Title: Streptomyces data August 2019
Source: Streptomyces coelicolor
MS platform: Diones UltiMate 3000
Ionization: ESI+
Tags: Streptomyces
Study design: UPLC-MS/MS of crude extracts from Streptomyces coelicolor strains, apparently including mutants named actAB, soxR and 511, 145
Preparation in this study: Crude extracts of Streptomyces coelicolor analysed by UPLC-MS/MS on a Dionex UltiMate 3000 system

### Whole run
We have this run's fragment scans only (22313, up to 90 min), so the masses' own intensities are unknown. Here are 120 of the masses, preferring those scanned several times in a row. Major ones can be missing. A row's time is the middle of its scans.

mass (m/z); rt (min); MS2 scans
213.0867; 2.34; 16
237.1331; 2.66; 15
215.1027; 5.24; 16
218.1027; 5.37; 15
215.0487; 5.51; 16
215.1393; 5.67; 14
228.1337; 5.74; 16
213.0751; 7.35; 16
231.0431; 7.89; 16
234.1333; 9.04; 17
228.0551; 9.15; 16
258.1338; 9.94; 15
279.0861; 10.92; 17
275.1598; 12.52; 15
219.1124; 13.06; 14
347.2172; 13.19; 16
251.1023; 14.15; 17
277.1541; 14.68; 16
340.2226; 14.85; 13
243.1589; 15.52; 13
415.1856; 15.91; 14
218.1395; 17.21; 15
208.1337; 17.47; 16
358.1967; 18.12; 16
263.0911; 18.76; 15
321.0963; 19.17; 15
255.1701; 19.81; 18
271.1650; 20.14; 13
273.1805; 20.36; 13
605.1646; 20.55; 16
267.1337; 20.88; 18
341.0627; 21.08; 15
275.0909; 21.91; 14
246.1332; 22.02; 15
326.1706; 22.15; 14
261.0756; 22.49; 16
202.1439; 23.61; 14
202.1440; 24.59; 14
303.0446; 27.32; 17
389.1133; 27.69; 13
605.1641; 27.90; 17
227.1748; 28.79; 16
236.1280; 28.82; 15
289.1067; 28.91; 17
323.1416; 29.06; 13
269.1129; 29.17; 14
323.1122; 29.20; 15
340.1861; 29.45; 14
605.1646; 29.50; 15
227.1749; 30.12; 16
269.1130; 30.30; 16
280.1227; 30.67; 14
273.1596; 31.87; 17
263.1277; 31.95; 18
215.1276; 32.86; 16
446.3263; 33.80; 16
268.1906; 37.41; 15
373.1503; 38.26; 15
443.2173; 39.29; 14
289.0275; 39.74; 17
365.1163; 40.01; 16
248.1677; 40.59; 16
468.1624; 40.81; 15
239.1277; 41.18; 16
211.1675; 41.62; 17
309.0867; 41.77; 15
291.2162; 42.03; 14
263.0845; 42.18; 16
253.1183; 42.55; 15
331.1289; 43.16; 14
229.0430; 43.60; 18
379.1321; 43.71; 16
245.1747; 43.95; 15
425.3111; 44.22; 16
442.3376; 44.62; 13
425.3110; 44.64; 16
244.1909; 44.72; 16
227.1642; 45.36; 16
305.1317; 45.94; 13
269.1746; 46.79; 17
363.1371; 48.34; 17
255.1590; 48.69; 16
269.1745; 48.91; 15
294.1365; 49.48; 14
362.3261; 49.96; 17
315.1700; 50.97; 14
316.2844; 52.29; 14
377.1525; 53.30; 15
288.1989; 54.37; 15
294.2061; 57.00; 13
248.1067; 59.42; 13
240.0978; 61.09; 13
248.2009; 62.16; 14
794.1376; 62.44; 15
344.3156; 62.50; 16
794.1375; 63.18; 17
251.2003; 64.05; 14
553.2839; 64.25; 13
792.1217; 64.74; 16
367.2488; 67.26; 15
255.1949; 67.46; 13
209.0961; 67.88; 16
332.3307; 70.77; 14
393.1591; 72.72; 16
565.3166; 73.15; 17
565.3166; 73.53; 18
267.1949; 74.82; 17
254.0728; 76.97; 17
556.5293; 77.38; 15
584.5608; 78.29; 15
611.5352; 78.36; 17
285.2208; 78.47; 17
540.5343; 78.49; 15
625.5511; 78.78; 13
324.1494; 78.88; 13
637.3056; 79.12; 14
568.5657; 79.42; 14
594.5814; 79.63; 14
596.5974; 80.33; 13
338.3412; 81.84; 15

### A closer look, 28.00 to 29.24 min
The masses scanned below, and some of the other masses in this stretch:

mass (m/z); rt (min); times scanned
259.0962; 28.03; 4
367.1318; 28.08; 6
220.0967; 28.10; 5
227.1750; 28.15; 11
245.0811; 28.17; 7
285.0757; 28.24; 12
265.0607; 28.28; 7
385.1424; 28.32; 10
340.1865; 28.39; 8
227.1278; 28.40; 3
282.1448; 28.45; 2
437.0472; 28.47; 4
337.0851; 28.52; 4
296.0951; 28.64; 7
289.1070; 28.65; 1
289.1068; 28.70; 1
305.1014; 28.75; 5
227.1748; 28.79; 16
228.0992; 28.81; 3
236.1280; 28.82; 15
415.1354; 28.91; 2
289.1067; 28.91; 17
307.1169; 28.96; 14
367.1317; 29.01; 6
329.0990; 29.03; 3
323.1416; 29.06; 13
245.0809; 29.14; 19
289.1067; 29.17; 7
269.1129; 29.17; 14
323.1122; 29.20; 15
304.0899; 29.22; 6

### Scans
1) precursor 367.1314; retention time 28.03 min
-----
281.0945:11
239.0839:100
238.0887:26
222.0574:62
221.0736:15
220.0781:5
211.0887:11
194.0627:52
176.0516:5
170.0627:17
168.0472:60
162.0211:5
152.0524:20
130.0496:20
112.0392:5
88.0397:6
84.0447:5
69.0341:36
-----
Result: C17H23N2O5S+; most likely C17H22N2O5S as [M+H]+. No structure assigned. Estimated probability 0.93. Likely class: Carboxylic acids and derivatives.
Peaks:
  69.0341 C4H5O+
  84.0447 C4H6NO+
  88.0397 C3H6NO2+
  112.0392 C5H6NO2+
  130.0496 C5H8NO3+
  152.0524 C8H10NS+
  162.0211 C5H8NO3S+
  168.0472 C8H10NOS+ (C9H13NO4 lost)
  170.0627 C8H12NOS+ (C9H11NO4 lost)
  176.0516 C10H10NS+ (C7H13NO5 lost)
  194.0627 C10H12NOS+ (C7H11NO4 lost)
  211.0887 C10H15N2OS+ (C7H8O4 lost)
  220.0781 C12H14NOS+ (C5H9NO4 lost)
  221.0736 C11H13N2OS+ (C6H10O4 lost)
  222.0574 C11H12NO2S+ (C6H11NO3 lost)
  238.0887 C12H16NO2S+ (C5H7NO3 lost)
  239.0839 C11H15N2O2S+ (C6H8O3 lost)
  281.0945 C13H17N2O3S+ (C4H6O2 lost)

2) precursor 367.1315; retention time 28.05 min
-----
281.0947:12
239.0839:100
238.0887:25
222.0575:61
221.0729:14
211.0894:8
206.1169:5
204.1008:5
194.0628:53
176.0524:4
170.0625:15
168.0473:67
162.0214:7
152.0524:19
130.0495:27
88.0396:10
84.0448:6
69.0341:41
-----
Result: C17H23N2O5S+; most likely C17H22N2O5S as [M+H]+. No structure assigned. Estimated probability 0.93. Likely class: Carboxylic acids and derivatives.
Peaks:
  69.0341 C4H5O+
  84.0448 C4H6NO+
  88.0396 C3H6NO2+
  130.0495 C5H8NO3+
  152.0524 C8H10NS+
  162.0214 C5H8NO3S+
  168.0473 C8H10NOS+ (C9H13NO4 lost)
  170.0625 C8H12NOS+ (C9H11NO4 lost)
  176.0524 C10H10NS+ (C7H13NO5 lost)
  194.0628 C10H12NOS+ (C7H11NO4 lost)
  204.1008 C12H14NO2+ (C5H9NO3S lost)
  206.1169 C12H16NO2+ (C5H7NO3S lost)
  211.0894 C10H15N2OS+ (C7H8O4 lost)
  221.0729 C11H13N2OS+ (C6H10O4 lost)
  222.0575 C11H12NO2S+ (C6H11NO3 lost)
  238.0887 C12H16NO2S+ (C5H7NO3 lost)
  239.0839 C11H15N2O2S+ (C6H8O3 lost)
  281.0947 C13H17N2O3S+ (C4H6O2 lost)

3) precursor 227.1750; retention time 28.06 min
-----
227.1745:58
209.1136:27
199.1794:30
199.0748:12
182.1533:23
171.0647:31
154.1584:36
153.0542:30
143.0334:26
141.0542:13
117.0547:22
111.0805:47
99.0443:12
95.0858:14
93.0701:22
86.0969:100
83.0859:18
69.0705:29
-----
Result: C12H23N2O2+; most likely C12H22N2O2 as [M+H]+. No structure assigned. Estimated probability 0.98. Likely class: Carboxylic acids and derivatives.
Ranked candidates for C12H22N2O2 [M+H]+:
  Cyclo(L-leucyl-leucyl), CC(C)CC1NC(=O)C(CC(C)C)NC1=O (0.16)
  Cyclo-(Leu-Ile), CCC(C)C1N=C(O)C(CC(C)C)N=C1O (0.07)
  cyclo(L-isoleucyl-isoleucyl), CCC(C)C1NC(=O)C(C(C)CC)NC1=O (0.03)
  not listed (0.74)
Peaks:
  69.0705 C5H9+ (C7H14N2O2 lost)
  83.0859 C6H11+ (C6H12N2O2 lost)
  86.0969 C5H12N+ (C7H11NO2 lost)
  93.0701 C7H9+ (C5H14N2O2 lost)
  95.0858 C7H11+ (C5H12N2O2 lost)
  99.0443 C5H7O2+ (C7H16N2 lost)
  111.0805 C7H11O+ (C5H12N2O lost)
  154.1584 C10H20N+ (C2H3NO2 lost)
  182.1533 C11H20NO+ (CH3NO lost)
  199.1794 C11H23N2O+ (CO lost)
  227.1745 C12H23N2O2+ precursor

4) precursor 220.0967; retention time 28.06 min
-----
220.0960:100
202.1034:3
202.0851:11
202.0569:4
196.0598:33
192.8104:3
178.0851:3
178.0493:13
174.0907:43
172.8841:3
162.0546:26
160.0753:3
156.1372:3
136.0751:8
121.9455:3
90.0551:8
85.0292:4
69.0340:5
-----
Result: Composition C12H14NO3+; not identified further. Estimated probability 1.00.
Peaks:
  69.0340 C4H5O+ (C8H9NO2 lost)
  85.0292 C4H5O2+ (C8H9NO lost)
  90.0551 C3H8NO2+ (C9H6O lost)
  136.0751 C8H10NO+ (C4H4O2 lost)
  160.0753 C10H10NO+ (C2H4O2 lost)
  162.0546 C9H8NO2+ (C3H6O lost)
  174.0907 C11H12NO+ (CH2O2 lost)
  178.0493 C9H8NO3+ (C3H6 lost)
  178.0851 C10H12NO2+ (C2H2O lost)
  202.0851 C12H12NO2+ (H2O lost)
  220.0960 C12H14NO3+ precursor

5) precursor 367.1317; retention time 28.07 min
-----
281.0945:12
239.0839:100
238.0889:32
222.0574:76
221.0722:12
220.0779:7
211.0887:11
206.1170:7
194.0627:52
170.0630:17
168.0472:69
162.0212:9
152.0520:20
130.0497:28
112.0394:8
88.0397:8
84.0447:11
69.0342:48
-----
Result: C17H23N2O5S+; most likely C17H22N2O5S as [M+H]+. No structure assigned. Estimated probability 0.93. Likely class: Carboxylic acids and derivatives.
Peaks:
  69.0342 C4H5O+
  84.0447 C4H6NO+
  88.0397 C3H6NO2+
  112.0394 C5H6NO2+
  130.0497 C5H8NO3+
  152.0520 C8H10NS+
  162.0212 C5H8NO3S+
  168.0472 C8H10NOS+ (C9H13NO4 lost)
  170.0630 C8H12NOS+ (C9H11NO4 lost)
  194.0627 C10H12NOS+ (C7H11NO4 lost)
  206.1170 C12H16NO2+ (C5H7NO3S lost)
  211.0887 C10H15N2OS+ (C7H8O4 lost)
  220.0779 C12H14NOS+ (C5H9NO4 lost)
  222.0574 C11H12NO2S+ (C6H11NO3 lost)
  238.0889 C12H16NO2S+ (C5H7NO3 lost)
  239.0839 C11H15N2O2S+ (C6H8O3 lost)
  281.0945 C13H17N2O3S+ (C4H6O2 lost)

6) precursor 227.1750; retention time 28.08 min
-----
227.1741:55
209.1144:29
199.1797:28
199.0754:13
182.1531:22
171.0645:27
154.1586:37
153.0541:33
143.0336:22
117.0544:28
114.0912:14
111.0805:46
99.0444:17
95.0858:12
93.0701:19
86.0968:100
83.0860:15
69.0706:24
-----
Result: C12H23N2O2+; most likely C12H22N2O2 as [M+H]+. No structure assigned. Estimated probability 0.98. Likely class: Carboxylic acids and derivatives.
Ranked candidates for C12H22N2O2 [M+H]+:
  Cyclo(L-leucyl-leucyl), CC(C)CC1NC(=O)C(CC(C)C)NC1=O (0.16)
  Cyclo-(Leu-Ile), CCC(C)C1N=C(O)C(CC(C)C)N=C1O (0.07)
  cyclo(L-isoleucyl-isoleucyl), CCC(C)C1NC(=O)C(C(C)CC)NC1=O (0.03)
  not listed (0.74)
Peaks:
  69.0706 C5H9+ (C7H14N2O2 lost)
  83.0860 C6H11+ (C6H12N2O2 lost)
  86.0968 C5H12N+ (C7H11NO2 lost)
  93.0701 C7H9+ (C5H14N2O2 lost)
  95.0858 C7H11+ (C5H12N2O2 lost)
  99.0444 C5H7O2+ (C7H16N2 lost)
  111.0805 C7H11O+ (C5H12N2O lost)
  114.0912 C6H12NO+ (C6H11NO lost)
  154.1586 C10H20N+ (C2H3NO2 lost)
  182.1531 C11H20NO+ (CH3NO lost)
  199.1797 C11H23N2O+ (CO lost)
  227.1741 C12H23N2O2+ precursor

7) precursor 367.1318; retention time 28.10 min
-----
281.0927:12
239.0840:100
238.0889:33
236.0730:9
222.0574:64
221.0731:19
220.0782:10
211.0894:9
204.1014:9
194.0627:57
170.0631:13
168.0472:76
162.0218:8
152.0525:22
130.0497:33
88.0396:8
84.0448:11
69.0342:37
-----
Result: C17H23N2O5S+; most likely C17H22N2O5S as [M+H]+. No structure assigned. Estimated probability 0.93. Likely class: Carboxylic acids and derivatives.
Peaks:
  69.0342 C4H5O+
  84.0448 C4H6NO+
  88.0396 C3H6NO2+
  130.0497 C5H8NO3+
  152.0525 C8H10NS+
  162.0218 C5H8NO3S+
  168.0472 C8H10NOS+ (C9H13NO4 lost)
  170.0631 C8H12NOS+ (C9H11NO4 lost)
  194.0627 C10H12NOS+ (C7H11NO4 lost)
  204.1014 C12H14NO2+ (C5H9NO3S lost)
  211.0894 C10H15N2OS+ (C7H8O4 lost)
  220.0782 C12H14NOS+ (C5H9NO4 lost)
  221.0731 C11H13N2OS+ (C6H10O4 lost)
  222.0574 C11H12NO2S+ (C6H11NO3 lost)
  236.0730 C12H14NO2S+ (C5H9NO3 lost)
  238.0889 C12H16NO2S+ (C5H7NO3 lost)
  239.0840 C11H15N2O2S+ (C6H8O3 lost)
  281.0927 C16H13N2O3+

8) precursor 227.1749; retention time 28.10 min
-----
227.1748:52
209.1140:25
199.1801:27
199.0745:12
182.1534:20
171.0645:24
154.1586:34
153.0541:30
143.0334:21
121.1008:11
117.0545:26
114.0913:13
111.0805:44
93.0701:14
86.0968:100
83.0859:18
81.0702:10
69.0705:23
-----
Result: C12H23N2O2+; most likely C12H22N2O2 as [M+H]+. No structure assigned. Estimated probability 0.99. Likely class: Carboxylic acids and derivatives.
Ranked candidates for C12H22N2O2 [M+H]+:
  Cyclo(L-leucyl-leucyl), CC(C)CC1NC(=O)C(CC(C)C)NC1=O (0.16)
  Cyclo-(Leu-Ile), CCC(C)C1N=C(O)C(CC(C)C)N=C1O (0.07)
  cyclo(L-isoleucyl-isoleucyl), CCC(C)C1NC(=O)C(C(C)CC)NC1=O (0.03)
  not listed (0.74)
Peaks:
  69.0705 C5H9+ (C7H14N2O2 lost)
  81.0702 C6H9+ (C6H14N2O2 lost)
  83.0859 C6H11+ (C6H12N2O2 lost)
  86.0968 C5H12N+ (C7H11NO2 lost)
  93.0701 C7H9+ (C5H14N2O2 lost)
  111.0805 C7H11O+ (C5H12N2O lost)
  114.0913 C6H12NO+ (C6H11NO lost)
  121.1008 C9H13+ (C3H10N2O2 lost)
  154.1586 C10H20N+ (C2H3NO2 lost)
  182.1534 C11H20NO+ (CH3NO lost)
  199.1801 C11H23N2O+ (CO lost)
  227.1748 C12H23N2O2+ precursor

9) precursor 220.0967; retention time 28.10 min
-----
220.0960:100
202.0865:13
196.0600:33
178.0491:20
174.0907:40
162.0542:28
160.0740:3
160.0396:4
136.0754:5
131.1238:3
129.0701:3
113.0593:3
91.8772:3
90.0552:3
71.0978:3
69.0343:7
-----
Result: Best ion formula, uncertain: C12H14NO3+. This spectrum alone may not be enough to confirm it. Estimated probability 0.70.
Peaks:
  69.0343 C4H5O+ (C8H9NO2 lost)
  90.0552 C3H8NO2+ (C9H6O lost)
  113.0593 C6H9O2+ (C6H5NO lost)
  129.0701 C10H9+ (C2H5NO3 lost)
  136.0754 C8H10NO+ (C4H4O2 lost)
  160.0396 C9H6NO2+ (C3H8O lost)
  162.0542 C9H8NO2+ (C3H6O lost)
  174.0907 C11H12NO+ (CH2O2 lost)
  178.0491 C9H8NO3+ (C3H6 lost)
  202.0865 C12H12NO2+ (H2O lost)
  220.0960 C12H14NO3+ precursor

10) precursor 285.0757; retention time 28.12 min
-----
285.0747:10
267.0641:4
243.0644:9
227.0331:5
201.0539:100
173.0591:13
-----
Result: Composition C16H13O5+; not identified further. Estimated probability 1.00.
Peaks:
  173.0591 C11H9O2+ (C5H4O3 lost)
  201.0539 C12H9O3+ (C4H4O2 lost)
  227.0331 C13H7O4+ (C3H6O lost)
  243.0644 C14H11O4+ (C2H2O lost)
  267.0641 C16H11O4+ (H2O lost)
  285.0747 C16H13O5+ precursor

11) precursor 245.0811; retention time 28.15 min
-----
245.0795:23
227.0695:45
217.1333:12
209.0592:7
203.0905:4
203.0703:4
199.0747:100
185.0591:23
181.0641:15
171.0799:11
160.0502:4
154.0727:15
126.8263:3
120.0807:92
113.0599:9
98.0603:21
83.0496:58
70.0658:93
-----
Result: Neutral losses: H2O to 227.0695, CH2O2 to 199.0747, C2H4O2 to 185.0591, CH2O2 + H2O to 181.0641. By mass alone: 113.0599 C6H9O2+, 98.0603 C5H8NO+, 83.0496 C5H7O+, 70.0658 C4H8N+. Often a marker: 70.0658 (proline immonium); isomers are possible. No confident formula. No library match.

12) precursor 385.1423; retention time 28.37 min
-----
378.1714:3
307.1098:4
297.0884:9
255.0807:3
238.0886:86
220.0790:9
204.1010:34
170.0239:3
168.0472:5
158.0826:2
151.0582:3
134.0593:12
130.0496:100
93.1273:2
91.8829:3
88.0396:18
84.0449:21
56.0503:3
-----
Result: C17H25N2O6S+; most likely C17H24N2O6S as [M+H]+. No structure assigned. Estimated probability 0.84. Likely class: Carboxylic acids and derivatives.
Peaks:
  84.0449 C4H6NO+
  88.0396 C3H6NO2+
  130.0496 C5H8NO3+
  134.0593 C8H8NO+
  168.0472 C8H10NOS+
  204.1010 C12H14NO2+ (C5H11NO4S lost)
  220.0790 C12H14NOS+ (C5H11NO5 lost)
  238.0886 C12H16NO2S+ (C5H9NO4 lost)
  297.0884 C13H17N2O4S+ (C4H8O2 lost)
  307.1098 C15H19N2O3S+ (C2H6O3 lost)

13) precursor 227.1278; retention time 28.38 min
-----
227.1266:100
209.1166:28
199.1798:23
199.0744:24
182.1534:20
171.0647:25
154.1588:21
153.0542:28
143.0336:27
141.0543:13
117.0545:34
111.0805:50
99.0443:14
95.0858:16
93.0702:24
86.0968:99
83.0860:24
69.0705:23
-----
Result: Neutral losses: H2O to 209.1166, C4H8 to 171.0647, C5H8O4 to 95.0858. By mass alone: 117.0545 C5H9O3+, 111.0805 C7H11O+, 99.0443 C5H7O2+, 95.0858 C7H11+, 93.0702 C7H9+, 86.0968 C5H12N+, 83.0860 C6H11+, 69.0705 C5H9+. Often a marker: 86.0968 (leucine or isoleucine immonium); isomers are possible. No confident formula. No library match.

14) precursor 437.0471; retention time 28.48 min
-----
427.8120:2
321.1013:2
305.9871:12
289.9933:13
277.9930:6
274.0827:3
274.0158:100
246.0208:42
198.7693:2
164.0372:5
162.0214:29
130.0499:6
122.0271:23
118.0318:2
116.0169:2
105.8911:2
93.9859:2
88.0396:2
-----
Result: C18H17N2O7S2+; most likely C18H16N2O7S2 as [M+H]+. No structure assigned. Estimated probability 0.88. Likely class: Carboxylic acids and derivatives.
Peaks:
  122.0271 C3H8NO2S+
  130.0499 C5H8NO3+
  162.0214 C5H8NO3S+
  164.0372 C5H10NO3S+
  246.0208 C12H8NO3S+ (C6H9NO4S lost)
  274.0158 C13H8NO4S+ (C5H9NO3S lost)
  277.9930 C12H8NO3S2+ (C6H9NO4 lost)
  289.9933 C13H8NO3S2+ (C5H9NO4 lost)
  305.9871 C13H8NO4S2+ (C5H9NO3 lost)

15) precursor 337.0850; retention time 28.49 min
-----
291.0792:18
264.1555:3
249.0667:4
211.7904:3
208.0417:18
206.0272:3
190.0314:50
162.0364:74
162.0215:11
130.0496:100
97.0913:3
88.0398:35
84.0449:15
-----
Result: C15H17N2O5S+; most likely C15H16N2O5S as [M+H]+. No structure assigned. Estimated probability 0.98. Likely class: Carboxylic acids and derivatives.
Peaks:
  84.0449 C4H6NO+
  88.0398 C3H6NO2+
  130.0496 C5H8NO3+
  162.0215 C5H8NO3S+ (C10H9NO2 lost)
  162.0364 C9H8NS+ (C6H9NO5 lost)
  190.0314 C10H8NOS+ (C5H9NO4 lost)
  208.0417 C10H10NO2S+ (C5H7NO3 lost)
  291.0792 C14H15N2O3S+ (CH2O2 lost)

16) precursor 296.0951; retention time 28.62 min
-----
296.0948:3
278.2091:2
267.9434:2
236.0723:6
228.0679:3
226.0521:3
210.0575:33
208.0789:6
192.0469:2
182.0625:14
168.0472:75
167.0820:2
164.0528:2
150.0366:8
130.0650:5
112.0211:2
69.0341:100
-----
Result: Best ion formula, uncertain: C14H18NO4S+. Estimated probability 0.68.
Peaks:
  69.0341 C4H5O+
  130.0650 C9H8N+ (C5H10O4S lost)
  150.0366 C8H8NS+ (C6H10O4 lost)
  168.0472 C8H10NOS+ (C6H8O3 lost)
  182.0625 C9H12NOS+ (C5H6O3 lost)
  208.0789 C11H14NOS+ (C3H4O3 lost)
  210.0575 C10H12NO2S+ (C4H6O2 lost)
  236.0723 C12H14NO2S+ (C2H4O2 lost)
  296.0948 C14H18NO4S+ precursor

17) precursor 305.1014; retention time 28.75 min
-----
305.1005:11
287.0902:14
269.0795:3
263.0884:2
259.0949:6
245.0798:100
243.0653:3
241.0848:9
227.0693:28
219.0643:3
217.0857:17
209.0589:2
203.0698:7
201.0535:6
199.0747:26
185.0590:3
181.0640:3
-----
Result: C16H17O6+; most likely C16H16O6 as [M+H]+. No structure assigned. Estimated probability 0.84.
Ranked candidates for C16H16O6 [M+H]+:
  CC1(O)OC(CC(=O)O)CC2=Cc3cccc(O)c3C(=O)C21 (0.10)
  not listed (0.90)
Peaks:
  199.0747 C13H11O2+ (C3H6O4 lost)
  201.0535 C12H9O3+ (C4H8O3 lost)
  203.0698 C12H11O3+ (C4H6O3 lost)
  217.0857 C13H13O3+ (C3H4O3 lost)
  227.0693 C14H11O3+ (C2H6O3 lost)
  241.0848 C15H13O3+ (CH2O2 + H2O lost)
  245.0798 C14H13O4+ (C2H4O2 lost)
  259.0949 C15H15O4+ (CH2O2 lost)
  287.0902 C16H15O5+ (H2O lost)
  305.1005 C16H17O6+ precursor

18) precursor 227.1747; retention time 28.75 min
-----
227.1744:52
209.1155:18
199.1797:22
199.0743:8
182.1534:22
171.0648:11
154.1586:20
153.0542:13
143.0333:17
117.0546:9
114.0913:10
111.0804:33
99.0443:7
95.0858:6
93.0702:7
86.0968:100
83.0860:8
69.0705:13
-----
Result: C12H23N2O2+; most likely C12H22N2O2 as [M+H]+. No structure assigned. Estimated probability 0.99. Likely class: Carboxylic acids and derivatives.
Ranked candidates for C12H22N2O2 [M+H]+:
  Cyclo(L-leucyl-leucyl), CC(C)CC1NC(=O)C(CC(C)C)NC1=O (0.16)
  Cyclo-(Leu-Ile), CCC(C)C1N=C(O)C(CC(C)C)N=C1O (0.07)
  cyclo(L-isoleucyl-isoleucyl), CCC(C)C1NC(=O)C(C(C)CC)NC1=O (0.03)
  not listed (0.74)
Peaks:
  69.0705 C5H9+ (C7H14N2O2 lost)
  83.0860 C6H11+ (C6H12N2O2 lost)
  86.0968 C5H12N+ (C7H11NO2 lost)
  93.0702 C7H9+ (C5H14N2O2 lost)
  95.0858 C7H11+ (C5H12N2O2 lost)
  99.0443 C5H7O2+ (C7H16N2 lost)
  111.0804 C7H11O+ (C5H12N2O lost)
  114.0913 C6H12NO+ (C6H11NO lost)
  154.1586 C10H20N+ (C2H3NO2 lost)
  182.1534 C11H20NO+ (CH3NO lost)
  199.1797 C11H23N2O+ (CO lost)
  227.1744 C12H23N2O2+ precursor

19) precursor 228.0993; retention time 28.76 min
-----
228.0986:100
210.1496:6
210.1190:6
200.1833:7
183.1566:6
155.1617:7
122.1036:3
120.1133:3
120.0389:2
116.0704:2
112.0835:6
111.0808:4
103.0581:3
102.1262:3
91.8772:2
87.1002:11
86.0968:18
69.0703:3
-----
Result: By mass alone: 116.0704 C5H10NO2+, 111.0808 C7H11O+, 86.0968 C5H12N+, 69.0703 C5H9+. Often a marker: 86.0968 (leucine or isoleucine immonium); isomers are possible. No confident formula. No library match.

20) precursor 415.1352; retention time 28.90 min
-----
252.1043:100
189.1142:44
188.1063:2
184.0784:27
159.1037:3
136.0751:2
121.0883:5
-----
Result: Candidate ion formulas, none certain: C21H24ClN4OS+ 0.17; C18H27N2O5S2+ 0.13. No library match.

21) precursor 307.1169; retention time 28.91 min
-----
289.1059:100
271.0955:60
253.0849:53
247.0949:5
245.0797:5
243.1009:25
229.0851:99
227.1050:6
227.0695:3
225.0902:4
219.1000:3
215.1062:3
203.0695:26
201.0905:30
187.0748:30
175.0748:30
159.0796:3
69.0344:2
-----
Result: Level 3: related to the [M+H]+ ion of Lactucin, C=C1C(=O)OC2C3C(CO)=CC(=O)C3=C(C)CC(O)C12, with +CH2O (+30.0106 Da). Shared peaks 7, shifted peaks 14. Likely C16H18O6, observed as [M+H]+. The link is tentative.
Peaks:
  159.0796 C11H11O+ (C5H8O5 lost)
  175.0748 C11H11O2+ (C5H8O4 lost)
  187.0748 C12H11O2+ (C4H8O4 lost)
  201.0905 C13H13O2+ (C3H6O4 lost)
  215.1062 C14H15O2+ (C2H4O4 lost)
  225.0902 C15H13O2+
  227.1050 C15H15O2+ (CH4O4 lost)
  229.0851 C14H13O3+ (C2H6O3 lost)
  243.1009 C15H15O3+ (CH2O2 + H2O lost)
  247.0949 C14H15O4+ (C2H4O2 lost)
  253.0849 C16H13O3+ (3 H2O lost)
  271.0955 C16H15O4+ (2 H2O lost)
  289.1059 C16H17O5+ (H2O lost)

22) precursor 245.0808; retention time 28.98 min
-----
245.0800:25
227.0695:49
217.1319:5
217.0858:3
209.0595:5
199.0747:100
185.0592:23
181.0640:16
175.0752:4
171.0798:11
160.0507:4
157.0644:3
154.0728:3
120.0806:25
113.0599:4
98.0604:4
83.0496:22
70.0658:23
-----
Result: Formula only (level 4): C14H12O4, [M+H]+.
Peaks:
  83.0496 C5H7O+ (C9H6O3 lost)
  171.0798 C12H11O+ (C2H2O3 lost)
  181.0640 C13H9O+ (CH2O2 + H2O lost)
  185.0592 C12H9O2+ (C2H4O2 lost)
  199.0747 C13H11O2+ (CH2O2 lost)
  209.0595 C14H9O2+ (2 H2O lost)
  227.0695 C14H11O3+ (H2O lost)
  245.0800 C14H13O4+ precursor

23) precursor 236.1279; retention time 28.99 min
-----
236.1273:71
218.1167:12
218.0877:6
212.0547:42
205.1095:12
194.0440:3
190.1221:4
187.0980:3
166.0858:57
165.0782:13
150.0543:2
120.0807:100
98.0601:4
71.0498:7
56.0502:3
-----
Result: [M+H]+ of C13H17NO3; best candidate, uncertain: Phe-C4:0, CCCC(=O)NC(Cc1ccccc1)C(=O)O. Estimated probability 0.51. Likely class: Carboxylic acids and derivatives.
Ranked candidates for C13H17NO3 [M+H]+:
  Phe-C4:0, CCCC(=O)NC(Cc1ccccc1)C(=O)O (0.51)
  2-(2-methylpropanoylamino)-3-phenylpropanoic acid, CC(C)C(=O)NC(Cc1ccccc1)C(=O)O (0.18)
  not listed (0.31)
Peaks:
  71.0498 C4H7O+ (C9H11NO2 lost)
  120.0807 C8H10N+ (C5H8O3 lost)
  165.0782 C9H11NO2+•
  166.0858 C9H12NO2+ (C4H6O lost)
  205.1095 C12H15NO2+•
  218.1167 C13H16NO2+ (H2O lost)
  236.1273 C13H18NO3+ precursor

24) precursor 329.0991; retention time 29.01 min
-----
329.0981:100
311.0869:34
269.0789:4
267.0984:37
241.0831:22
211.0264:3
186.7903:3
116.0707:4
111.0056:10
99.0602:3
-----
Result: C16H18NaO6+; most likely C16H18O6 as [M+Na]+. No structure assigned. Estimated probability 0.80.
Peaks:
  111.0056 C3H4NaO3+
  241.0831 C13H14NaO3+ (C3H4O3 lost)
  267.0984 C15H16NaO3+ (CH2O3 lost)
  269.0789 C14H14NaO4+ (C2H4O2 lost)
  311.0869 C16H16NaO5+ (H2O lost)
  329.0981 C16H18NaO6+ precursor

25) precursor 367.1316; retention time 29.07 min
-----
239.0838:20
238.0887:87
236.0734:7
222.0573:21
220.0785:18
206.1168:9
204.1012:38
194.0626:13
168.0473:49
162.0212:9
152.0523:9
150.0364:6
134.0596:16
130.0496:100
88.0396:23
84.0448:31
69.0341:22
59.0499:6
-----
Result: Best ion formula, uncertain: C17H23N2O5S+. Estimated probability 0.69.
Peaks:
  59.0499 C3H7O+
  69.0341 C4H5O+
  84.0448 C4H6NO+
  88.0396 C3H6NO2+
  130.0496 C5H8NO3+
  134.0596 C8H8NO+
  150.0364 C8H8NS+
  152.0523 C8H10NS+
  162.0212 C5H8NO3S+
  168.0473 C8H10NOS+ (C9H13NO4 lost)
  194.0626 C10H12NOS+ (C7H11NO4 lost)
  204.1012 C12H14NO2+ (C5H9NO3S lost)
  206.1168 C12H16NO2+ (C5H7NO3S lost)
  220.0785 C12H14NOS+ (C5H9NO4 lost)
  222.0573 C11H12NO2S+ (C6H11NO3 lost)
  236.0734 C12H14NO2S+ (C5H9NO3 lost)
  238.0887 C12H16NO2S+ (C5H7NO3 lost)
  239.0838 C11H15N2O2S+ (C6H8O3 lost)

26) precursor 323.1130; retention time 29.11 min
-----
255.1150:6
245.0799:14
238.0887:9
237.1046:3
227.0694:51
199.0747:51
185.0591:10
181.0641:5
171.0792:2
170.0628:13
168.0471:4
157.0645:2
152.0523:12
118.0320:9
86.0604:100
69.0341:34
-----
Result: Best ion formula, uncertain: C16H19O7+. Another ion of the same compound would help confirm this. Estimated probability 0.85.
Peaks:
  69.0341 C4H5O+
  181.0641 C13H9O+
  185.0591 C12H9O2+ (C4H10O5 lost)
  199.0747 C13H11O2+ (C3H8O5 lost)
  227.0694 C14H11O3+
  245.0799 C14H13O4+ (C2H6O3 lost)

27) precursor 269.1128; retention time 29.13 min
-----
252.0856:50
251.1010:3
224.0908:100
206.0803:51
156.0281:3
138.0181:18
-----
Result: C12H17N2O5+; most likely C12H16N2O5 as [M+H]+. No structure assigned. Estimated probability 0.95.
Peaks:
  138.0181 C6H4NO3+ (C6H13NO2 lost)
  206.0803 C11H12NO3+ (CH5NO2 lost)
  224.0908 C11H14NO4+ (CH3NO lost)
  252.0856 C12H14NO5+ (NH3 lost)

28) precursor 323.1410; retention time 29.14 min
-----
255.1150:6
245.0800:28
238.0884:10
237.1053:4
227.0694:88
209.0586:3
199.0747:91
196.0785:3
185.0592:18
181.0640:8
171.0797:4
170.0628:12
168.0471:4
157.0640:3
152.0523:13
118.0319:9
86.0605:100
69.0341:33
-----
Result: C16H23N2O3S+; most likely C16H22N2O3S as [M+H]+. No structure assigned. Estimated probability 0.86.
Peaks:
  69.0341 C4H5O+
  86.0605 C4H8NO+
  118.0319 C4H8NOS+
  152.0523 C8H10NS+ (C8H13NO3 lost)
  170.0628 C8H12NOS+ (C8H11NO2 lost)
  185.0592 C12H9O2+
  199.0747 C13H11O2+
  238.0884 C12H16NO2S+ (C4H7NO lost)
  255.1150 C12H19N2O2S+ (C4H4O lost)

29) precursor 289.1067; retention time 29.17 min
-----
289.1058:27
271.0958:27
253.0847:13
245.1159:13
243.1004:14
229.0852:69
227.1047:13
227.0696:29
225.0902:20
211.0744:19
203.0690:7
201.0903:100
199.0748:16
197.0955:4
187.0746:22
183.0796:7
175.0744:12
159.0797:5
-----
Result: Composition C16H17O5+; not identified further. Estimated probability 1.00.
Ranked candidates for C16H16O5 [M+H]+:
  5-Deoxodihydrokalafungin, CC1OC(CC(=O)O)CC2=C1C(=O)c1c(O)cccc1C2 (0.18)
  not listed (0.82)
Peaks:
  159.0797 C11H11O+ (C5H6O4 lost)
  175.0744 C11H11O2+ (C5H6O3 lost)
  183.0796 C13H11O+ (C3H6O4 lost)
  187.0746 C12H11O2+ (C4H6O3 lost)
  199.0748 C13H11O2+ (C3H6O3 lost)
  201.0903 C13H13O2+ (C3H4O3 lost)
  203.0690 C12H11O3+ (C4H6O2 lost)
  211.0744 C14H11O2+ (C2H6O3 lost)
  225.0902 C15H13O2+ (CH2O2 + H2O lost)
  227.0696 C14H11O3+ (C2H6O2 lost)
  227.1047 C15H15O2+ (CH2O3 lost)
  229.0852 C14H13O3+ (C2H4O2 lost)
  243.1004 C15H15O3+ (CH2O2 lost)
  245.1159 C15H17O3+ (CO2 lost)
  253.0847 C16H13O3+ (2 H2O lost)
  271.0958 C16H15O4+ (H2O lost)
  289.1058 C16H17O5+ precursor

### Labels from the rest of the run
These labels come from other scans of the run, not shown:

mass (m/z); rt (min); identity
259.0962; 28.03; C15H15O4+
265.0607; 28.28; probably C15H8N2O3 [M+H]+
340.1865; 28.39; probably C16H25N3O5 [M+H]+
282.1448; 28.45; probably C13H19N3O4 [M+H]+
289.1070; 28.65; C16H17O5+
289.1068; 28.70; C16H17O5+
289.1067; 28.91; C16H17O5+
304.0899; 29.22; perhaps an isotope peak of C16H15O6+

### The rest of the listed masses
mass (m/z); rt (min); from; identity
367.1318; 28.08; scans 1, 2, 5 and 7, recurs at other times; probably C17H22N2O5S [M+H]+ (perhaps background, or a peak's tail)
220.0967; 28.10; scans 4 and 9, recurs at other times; C12H14NO3+ (perhaps background, or a peak's tail)
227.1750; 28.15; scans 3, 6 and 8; probably C12H22N2O2 [M+H]+
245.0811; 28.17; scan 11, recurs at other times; no label (perhaps background, or a peak's tail)
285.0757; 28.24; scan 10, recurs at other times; C16H13O5+ (perhaps background, or a peak's tail)
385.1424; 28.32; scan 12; probably C17H24N2O6S [M+H]+
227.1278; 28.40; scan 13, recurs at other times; no label (perhaps background, or a peak's tail)
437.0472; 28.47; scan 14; probably C18H16N2O7S2 [M+H]+
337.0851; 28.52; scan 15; probably C15H16N2O5S [M+H]+
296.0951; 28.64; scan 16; tentatively C14H18NO4S+
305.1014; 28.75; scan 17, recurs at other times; probably C16H16O6 [M+H]+ (perhaps background, or a peak's tail)
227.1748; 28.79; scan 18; probably C12H22N2O2 [M+H]+
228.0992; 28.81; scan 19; no label
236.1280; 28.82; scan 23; tentatively Phe-C4:0, C13H17NO3 [M+H]+
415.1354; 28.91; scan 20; no label
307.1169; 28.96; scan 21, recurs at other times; probably C16H18O6 [M+H]+ (perhaps background, or a peak's tail)
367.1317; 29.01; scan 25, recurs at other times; tentatively C17H23N2O5S+ (perhaps background, or a peak's tail)
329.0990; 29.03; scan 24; probably C16H18O6 [M+Na]+
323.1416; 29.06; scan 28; probably C16H22N2O3S [M+H]+
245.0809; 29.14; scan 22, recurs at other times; probably C14H12O4 [M+H]+ (perhaps background, or a peak's tail)
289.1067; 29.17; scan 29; C16H17O5+
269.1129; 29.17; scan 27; probably C12H16N2O5 [M+H]+
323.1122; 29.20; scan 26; tentatively C16H19O7+